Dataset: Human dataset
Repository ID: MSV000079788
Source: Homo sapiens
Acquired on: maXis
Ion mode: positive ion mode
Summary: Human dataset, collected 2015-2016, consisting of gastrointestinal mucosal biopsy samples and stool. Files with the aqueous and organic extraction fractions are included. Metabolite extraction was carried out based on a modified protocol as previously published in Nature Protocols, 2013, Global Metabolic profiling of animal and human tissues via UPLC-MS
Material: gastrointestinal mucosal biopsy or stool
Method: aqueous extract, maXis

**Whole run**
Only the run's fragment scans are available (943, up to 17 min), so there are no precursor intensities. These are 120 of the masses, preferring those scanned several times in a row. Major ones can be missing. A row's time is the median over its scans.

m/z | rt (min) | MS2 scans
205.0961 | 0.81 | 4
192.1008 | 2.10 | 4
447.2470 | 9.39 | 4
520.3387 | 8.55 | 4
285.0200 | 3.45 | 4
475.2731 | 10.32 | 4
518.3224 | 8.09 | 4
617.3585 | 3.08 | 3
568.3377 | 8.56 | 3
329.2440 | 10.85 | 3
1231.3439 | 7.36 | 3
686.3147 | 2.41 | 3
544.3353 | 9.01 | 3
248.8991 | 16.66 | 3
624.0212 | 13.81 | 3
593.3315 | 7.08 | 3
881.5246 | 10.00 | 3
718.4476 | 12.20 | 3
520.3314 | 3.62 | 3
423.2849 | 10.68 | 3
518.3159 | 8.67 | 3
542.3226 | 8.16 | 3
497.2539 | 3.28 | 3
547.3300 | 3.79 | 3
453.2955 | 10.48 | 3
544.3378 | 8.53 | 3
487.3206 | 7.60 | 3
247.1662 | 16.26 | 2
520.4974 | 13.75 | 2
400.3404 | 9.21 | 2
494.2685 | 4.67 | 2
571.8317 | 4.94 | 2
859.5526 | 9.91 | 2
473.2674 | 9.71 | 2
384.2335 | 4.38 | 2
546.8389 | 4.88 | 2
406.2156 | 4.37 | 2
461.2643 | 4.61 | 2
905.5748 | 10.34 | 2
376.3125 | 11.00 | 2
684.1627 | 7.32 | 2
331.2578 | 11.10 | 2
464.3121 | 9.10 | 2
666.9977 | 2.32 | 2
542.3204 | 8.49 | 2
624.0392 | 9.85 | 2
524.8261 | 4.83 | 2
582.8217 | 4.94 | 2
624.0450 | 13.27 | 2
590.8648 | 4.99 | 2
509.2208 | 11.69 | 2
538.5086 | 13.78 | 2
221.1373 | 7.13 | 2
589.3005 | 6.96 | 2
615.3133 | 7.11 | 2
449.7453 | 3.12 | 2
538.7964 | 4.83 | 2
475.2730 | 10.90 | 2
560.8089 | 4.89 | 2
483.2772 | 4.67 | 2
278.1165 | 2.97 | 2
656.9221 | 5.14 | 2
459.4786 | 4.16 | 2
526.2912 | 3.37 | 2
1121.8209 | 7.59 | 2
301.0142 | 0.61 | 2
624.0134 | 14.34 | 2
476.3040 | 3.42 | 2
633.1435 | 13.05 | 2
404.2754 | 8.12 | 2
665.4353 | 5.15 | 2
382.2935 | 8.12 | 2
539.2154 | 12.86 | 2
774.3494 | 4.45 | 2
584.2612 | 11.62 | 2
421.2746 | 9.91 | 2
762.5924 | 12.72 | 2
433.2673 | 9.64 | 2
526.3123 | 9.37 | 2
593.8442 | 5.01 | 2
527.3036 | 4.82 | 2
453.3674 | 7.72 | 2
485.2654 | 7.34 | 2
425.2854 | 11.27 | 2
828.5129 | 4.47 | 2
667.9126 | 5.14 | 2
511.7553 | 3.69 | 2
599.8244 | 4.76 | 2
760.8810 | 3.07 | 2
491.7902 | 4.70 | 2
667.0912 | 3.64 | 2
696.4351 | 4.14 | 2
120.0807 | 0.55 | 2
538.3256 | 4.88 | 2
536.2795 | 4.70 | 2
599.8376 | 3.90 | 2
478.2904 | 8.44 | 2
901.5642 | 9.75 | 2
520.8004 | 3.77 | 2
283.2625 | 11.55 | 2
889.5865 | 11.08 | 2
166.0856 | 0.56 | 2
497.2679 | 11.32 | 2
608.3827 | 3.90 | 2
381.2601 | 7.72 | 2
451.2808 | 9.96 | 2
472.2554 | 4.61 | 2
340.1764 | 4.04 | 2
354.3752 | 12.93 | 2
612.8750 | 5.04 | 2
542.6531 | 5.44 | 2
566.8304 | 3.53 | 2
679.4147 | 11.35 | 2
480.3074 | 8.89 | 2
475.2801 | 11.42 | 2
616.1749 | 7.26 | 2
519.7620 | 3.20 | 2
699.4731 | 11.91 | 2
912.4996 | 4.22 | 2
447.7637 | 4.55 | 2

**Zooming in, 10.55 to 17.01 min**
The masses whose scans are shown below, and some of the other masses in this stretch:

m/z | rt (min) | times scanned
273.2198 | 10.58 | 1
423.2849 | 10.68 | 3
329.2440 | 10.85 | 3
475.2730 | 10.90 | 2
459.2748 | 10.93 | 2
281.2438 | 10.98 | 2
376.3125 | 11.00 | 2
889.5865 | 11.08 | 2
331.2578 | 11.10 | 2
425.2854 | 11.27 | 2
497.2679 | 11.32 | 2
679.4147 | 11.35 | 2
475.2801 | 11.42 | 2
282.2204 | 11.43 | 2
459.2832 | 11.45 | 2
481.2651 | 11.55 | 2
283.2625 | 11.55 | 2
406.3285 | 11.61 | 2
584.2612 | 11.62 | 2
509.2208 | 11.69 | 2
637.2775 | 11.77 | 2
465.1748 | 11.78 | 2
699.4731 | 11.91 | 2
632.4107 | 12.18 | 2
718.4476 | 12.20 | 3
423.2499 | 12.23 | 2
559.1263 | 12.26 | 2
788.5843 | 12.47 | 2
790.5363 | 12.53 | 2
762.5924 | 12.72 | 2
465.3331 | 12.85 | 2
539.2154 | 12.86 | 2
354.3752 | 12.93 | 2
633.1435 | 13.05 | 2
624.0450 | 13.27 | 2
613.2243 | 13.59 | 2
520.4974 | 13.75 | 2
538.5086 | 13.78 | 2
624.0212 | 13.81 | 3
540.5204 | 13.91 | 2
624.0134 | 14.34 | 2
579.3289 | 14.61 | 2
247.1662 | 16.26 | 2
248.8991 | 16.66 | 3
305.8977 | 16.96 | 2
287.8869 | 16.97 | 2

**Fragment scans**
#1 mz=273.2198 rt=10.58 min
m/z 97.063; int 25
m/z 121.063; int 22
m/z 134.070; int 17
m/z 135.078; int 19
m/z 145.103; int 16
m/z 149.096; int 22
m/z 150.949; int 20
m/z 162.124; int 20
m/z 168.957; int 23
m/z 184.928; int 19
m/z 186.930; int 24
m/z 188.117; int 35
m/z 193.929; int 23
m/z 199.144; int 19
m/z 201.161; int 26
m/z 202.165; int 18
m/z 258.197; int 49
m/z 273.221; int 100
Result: Peaks explained: 149.096 C10H13O+, 97.063 C6H9O+. Tentative composition C19H29O+. Much of the strong signal is not assigned to this ion.

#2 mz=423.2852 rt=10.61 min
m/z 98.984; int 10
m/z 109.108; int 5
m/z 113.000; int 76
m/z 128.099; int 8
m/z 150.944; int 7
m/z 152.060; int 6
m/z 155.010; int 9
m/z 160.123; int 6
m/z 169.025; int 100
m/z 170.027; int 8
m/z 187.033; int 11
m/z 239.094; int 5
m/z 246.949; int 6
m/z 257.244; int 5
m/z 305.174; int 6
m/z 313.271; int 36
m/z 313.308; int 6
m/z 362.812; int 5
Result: Ranked ion formulas (unconfirmed): C21H44O6P+ 0.33.

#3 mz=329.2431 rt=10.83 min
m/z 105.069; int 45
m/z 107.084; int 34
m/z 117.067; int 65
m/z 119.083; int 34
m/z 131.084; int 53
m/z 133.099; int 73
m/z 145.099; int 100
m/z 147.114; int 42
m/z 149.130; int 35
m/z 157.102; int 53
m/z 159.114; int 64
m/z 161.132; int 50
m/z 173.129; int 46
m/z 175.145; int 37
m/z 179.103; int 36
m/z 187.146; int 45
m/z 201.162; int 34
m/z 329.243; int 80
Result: Tentative composition C20H34NaO2+. The call may need more than this one scan. Estimated probability 0.76.

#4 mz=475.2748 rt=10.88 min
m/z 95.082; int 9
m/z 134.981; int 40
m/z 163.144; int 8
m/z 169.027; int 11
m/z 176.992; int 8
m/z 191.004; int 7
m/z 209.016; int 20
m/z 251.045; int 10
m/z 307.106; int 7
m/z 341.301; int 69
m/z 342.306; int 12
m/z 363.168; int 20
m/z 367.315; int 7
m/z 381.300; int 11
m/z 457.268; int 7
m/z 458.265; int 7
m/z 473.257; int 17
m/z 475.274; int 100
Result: Composition C22H45NaO7P+; not identified further. This scan alone may not settle the call.

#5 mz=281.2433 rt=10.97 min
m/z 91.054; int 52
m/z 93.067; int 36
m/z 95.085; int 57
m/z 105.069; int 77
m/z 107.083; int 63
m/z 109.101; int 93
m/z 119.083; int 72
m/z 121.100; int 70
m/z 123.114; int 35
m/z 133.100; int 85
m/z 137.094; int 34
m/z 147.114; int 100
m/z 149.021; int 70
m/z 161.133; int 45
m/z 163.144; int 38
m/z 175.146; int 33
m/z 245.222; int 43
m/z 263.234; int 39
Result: Precursor loses H2O to 263.234, 2 H2O to 245.222.

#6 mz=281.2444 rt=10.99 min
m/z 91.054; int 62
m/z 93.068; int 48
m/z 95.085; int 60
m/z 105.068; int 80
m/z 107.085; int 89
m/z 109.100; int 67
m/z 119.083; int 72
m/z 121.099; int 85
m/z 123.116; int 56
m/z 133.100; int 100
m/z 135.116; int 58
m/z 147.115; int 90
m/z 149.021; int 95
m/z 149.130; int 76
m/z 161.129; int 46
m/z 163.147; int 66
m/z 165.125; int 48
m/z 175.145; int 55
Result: Composition C18H33O2+; not identified further. This scan alone may not settle the call. Much of the strong signal is not assigned to this ion.

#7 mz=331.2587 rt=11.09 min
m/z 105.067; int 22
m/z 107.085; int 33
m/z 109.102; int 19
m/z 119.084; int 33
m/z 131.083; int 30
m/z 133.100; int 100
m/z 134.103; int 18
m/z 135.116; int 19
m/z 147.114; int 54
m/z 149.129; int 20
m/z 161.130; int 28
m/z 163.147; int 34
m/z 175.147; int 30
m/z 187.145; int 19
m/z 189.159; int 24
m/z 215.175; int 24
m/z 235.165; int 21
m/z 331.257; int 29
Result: Small ions: 107.085 C8H11+.

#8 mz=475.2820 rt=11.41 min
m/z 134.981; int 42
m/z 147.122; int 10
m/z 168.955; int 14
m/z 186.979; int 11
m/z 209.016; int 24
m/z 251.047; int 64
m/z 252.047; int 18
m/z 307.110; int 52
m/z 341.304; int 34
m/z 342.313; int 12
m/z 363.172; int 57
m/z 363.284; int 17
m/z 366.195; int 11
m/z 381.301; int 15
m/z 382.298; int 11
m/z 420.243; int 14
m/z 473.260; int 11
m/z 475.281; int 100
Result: Tentative composition C22H45NaO7P+. This scan alone may not settle the call.

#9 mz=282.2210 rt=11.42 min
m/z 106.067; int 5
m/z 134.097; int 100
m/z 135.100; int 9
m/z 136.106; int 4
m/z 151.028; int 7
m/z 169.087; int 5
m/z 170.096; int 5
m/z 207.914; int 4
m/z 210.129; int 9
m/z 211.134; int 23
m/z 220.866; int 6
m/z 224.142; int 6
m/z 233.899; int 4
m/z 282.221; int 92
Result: Tentatively DBDPA, CC(C)(C)c1ccc(Nc2ccc(C(C)(C)C)cc2)cc1 (C20H27N, [M+H]+). Estimated probability 0.52.
Candidates for C20H27N [M+H]+, with the chance of each:
- 0.52 DBDPA, CC(C)(C)c1ccc(Nc2ccc(C(C)(C)C)cc2)cc1
- 0.12 N-phenyl-4-(2,4,4-trimethylpentan-2-yl)aniline, CC(C)(C)CC(C)(C)c1ccc(Nc2ccccc2)cc1
- 0.36 other

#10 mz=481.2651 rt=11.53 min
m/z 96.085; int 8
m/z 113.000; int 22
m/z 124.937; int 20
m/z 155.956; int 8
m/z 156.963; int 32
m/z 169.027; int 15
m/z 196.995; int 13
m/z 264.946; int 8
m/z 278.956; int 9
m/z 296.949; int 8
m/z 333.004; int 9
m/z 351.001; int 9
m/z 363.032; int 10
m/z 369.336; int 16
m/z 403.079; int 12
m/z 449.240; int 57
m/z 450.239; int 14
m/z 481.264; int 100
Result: Precursor loses CH4O to 449.240.

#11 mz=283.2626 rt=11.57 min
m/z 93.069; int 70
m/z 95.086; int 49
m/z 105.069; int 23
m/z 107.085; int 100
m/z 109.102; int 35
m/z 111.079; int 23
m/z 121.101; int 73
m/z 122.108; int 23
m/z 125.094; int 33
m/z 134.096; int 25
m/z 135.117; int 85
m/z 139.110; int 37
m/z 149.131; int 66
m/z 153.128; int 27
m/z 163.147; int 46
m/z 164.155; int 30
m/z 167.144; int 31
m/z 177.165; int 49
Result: Ion C18H35O2+, likely [M+H]+ of C18H34O2; structure open. Estimated probability 0.83.

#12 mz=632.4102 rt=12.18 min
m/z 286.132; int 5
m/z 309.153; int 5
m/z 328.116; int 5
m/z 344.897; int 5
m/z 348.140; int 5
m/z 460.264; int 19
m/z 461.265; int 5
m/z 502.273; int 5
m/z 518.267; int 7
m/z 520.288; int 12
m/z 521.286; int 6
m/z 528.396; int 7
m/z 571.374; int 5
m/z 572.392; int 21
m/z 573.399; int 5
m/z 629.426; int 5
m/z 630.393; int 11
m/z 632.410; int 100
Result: Ranked ion formulas (unconfirmed): C31H58N3O10+ 0.10. Precursor loses C2H4O2 to 572.392.

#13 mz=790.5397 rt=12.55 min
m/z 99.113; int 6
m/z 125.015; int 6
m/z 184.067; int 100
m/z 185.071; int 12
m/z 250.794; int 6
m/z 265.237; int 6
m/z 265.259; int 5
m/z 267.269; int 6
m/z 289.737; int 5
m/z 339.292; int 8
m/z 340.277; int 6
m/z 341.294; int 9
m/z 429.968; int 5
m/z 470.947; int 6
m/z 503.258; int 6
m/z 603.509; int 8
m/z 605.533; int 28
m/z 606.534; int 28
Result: Tentative composition C45H77NO8P+. Much of the strong signal is not assigned to this ion.

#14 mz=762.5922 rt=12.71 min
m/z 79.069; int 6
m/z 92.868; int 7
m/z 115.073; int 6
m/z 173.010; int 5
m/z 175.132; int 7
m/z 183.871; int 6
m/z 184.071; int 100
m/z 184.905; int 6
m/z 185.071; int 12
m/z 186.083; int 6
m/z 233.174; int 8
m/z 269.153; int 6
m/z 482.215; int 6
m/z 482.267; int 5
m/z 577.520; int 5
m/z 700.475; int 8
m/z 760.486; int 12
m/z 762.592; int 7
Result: Composition C42H85NO8P+; not identified further. This scan alone may not settle the call.

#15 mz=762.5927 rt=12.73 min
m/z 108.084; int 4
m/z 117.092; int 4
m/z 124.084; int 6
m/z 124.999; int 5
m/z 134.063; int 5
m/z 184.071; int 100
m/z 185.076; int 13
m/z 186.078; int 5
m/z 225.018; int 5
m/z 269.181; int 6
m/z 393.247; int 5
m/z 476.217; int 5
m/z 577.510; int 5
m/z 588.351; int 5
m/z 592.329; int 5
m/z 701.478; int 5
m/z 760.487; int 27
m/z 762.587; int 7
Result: Tentative composition C42H85NO8P+. Estimated probability 0.59.

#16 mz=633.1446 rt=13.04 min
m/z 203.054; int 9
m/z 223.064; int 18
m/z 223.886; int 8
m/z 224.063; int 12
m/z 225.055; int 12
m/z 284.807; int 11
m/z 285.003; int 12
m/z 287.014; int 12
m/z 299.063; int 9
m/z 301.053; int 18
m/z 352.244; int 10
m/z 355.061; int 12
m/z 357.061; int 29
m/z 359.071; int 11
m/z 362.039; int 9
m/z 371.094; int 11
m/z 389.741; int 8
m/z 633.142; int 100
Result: Tentative composition C27H30NaO16+. This scan alone may not settle the call. Estimated probability 0.80.

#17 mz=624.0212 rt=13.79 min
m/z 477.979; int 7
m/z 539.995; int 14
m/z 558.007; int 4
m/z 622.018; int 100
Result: Likely inorganic or metal-containing ion. This scan alone may not settle the call. Estimated probability 0.78.

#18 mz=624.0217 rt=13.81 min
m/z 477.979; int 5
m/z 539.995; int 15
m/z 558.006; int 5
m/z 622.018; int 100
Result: Likely inorganic or metal-containing ion. This scan alone may not settle the call. Estimated probability 0.76.

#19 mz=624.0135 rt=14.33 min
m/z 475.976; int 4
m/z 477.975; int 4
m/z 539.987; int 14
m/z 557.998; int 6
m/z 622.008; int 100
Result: Likely inorganic or metal-containing ion. Estimated probability 0.80.

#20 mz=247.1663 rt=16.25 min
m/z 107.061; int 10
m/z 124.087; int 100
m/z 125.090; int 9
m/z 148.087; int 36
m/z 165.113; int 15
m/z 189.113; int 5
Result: Tentative composition C12H19N6+. Estimated probability 0.74.

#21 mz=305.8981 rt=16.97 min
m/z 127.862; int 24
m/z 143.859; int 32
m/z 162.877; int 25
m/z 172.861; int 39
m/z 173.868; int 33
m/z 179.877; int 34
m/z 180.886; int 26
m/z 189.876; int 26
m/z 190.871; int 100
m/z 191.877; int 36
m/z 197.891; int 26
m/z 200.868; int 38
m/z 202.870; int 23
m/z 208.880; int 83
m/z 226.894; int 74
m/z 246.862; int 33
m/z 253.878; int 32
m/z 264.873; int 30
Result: Likely inorganic or metal-containing ion. This scan alone may not settle the call. Estimated probability 0.75.

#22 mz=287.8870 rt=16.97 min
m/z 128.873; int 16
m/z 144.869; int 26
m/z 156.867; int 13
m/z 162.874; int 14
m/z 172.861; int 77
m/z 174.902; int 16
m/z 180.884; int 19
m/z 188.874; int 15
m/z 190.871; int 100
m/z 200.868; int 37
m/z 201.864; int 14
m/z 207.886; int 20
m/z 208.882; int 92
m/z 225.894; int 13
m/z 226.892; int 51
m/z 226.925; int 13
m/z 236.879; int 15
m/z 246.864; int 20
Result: Likely inorganic or metal-containing ion. This scan alone may not settle the call. Estimated probability 0.78.

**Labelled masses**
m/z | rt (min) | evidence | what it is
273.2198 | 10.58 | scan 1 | tentatively C19H29O+ (the spectrum may be mixed)
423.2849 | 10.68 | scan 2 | unlabelled
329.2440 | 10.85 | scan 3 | tentatively C20H34NaO2+
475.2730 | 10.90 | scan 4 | probably C22H45NaO7P+
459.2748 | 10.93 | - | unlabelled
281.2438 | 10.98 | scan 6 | probably C18H33O2+ (the spectrum may be mixed)
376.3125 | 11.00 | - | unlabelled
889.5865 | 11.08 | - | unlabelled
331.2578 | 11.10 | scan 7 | unlabelled
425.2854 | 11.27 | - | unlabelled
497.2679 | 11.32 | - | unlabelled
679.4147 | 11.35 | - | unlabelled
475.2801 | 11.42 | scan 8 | tentatively C22H45NaO7P+
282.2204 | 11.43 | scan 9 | tentatively DBDPA, C20H27N [M+H]+, usually a lab contaminant
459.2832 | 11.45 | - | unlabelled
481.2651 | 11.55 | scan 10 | unlabelled
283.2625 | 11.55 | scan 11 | probably C18H34O2 [M+H]+
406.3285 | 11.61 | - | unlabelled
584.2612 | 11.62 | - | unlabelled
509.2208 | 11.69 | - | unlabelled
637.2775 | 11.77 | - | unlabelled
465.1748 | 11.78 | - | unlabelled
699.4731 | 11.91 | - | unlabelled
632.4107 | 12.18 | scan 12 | unlabelled
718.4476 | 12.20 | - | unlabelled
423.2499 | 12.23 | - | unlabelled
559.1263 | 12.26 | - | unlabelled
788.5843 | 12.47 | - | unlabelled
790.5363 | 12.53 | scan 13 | tentatively C45H77NO8P+ (the spectrum may be mixed)
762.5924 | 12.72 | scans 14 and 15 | probably C42H85NO8P+
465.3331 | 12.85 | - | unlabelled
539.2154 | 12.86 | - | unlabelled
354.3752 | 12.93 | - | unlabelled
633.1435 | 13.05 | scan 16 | tentatively C27H30NaO16+
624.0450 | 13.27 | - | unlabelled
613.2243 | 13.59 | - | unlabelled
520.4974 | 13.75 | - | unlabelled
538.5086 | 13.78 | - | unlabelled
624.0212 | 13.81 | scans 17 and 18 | probably an inorganic or metal-containing ion
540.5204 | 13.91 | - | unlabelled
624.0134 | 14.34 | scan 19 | probably an inorganic or metal-containing ion
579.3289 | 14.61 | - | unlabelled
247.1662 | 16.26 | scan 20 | tentatively C12H19N6+
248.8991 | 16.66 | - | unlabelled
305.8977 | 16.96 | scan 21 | probably an inorganic or metal-containing ion
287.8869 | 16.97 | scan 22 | probably an inorganic or metal-containing ion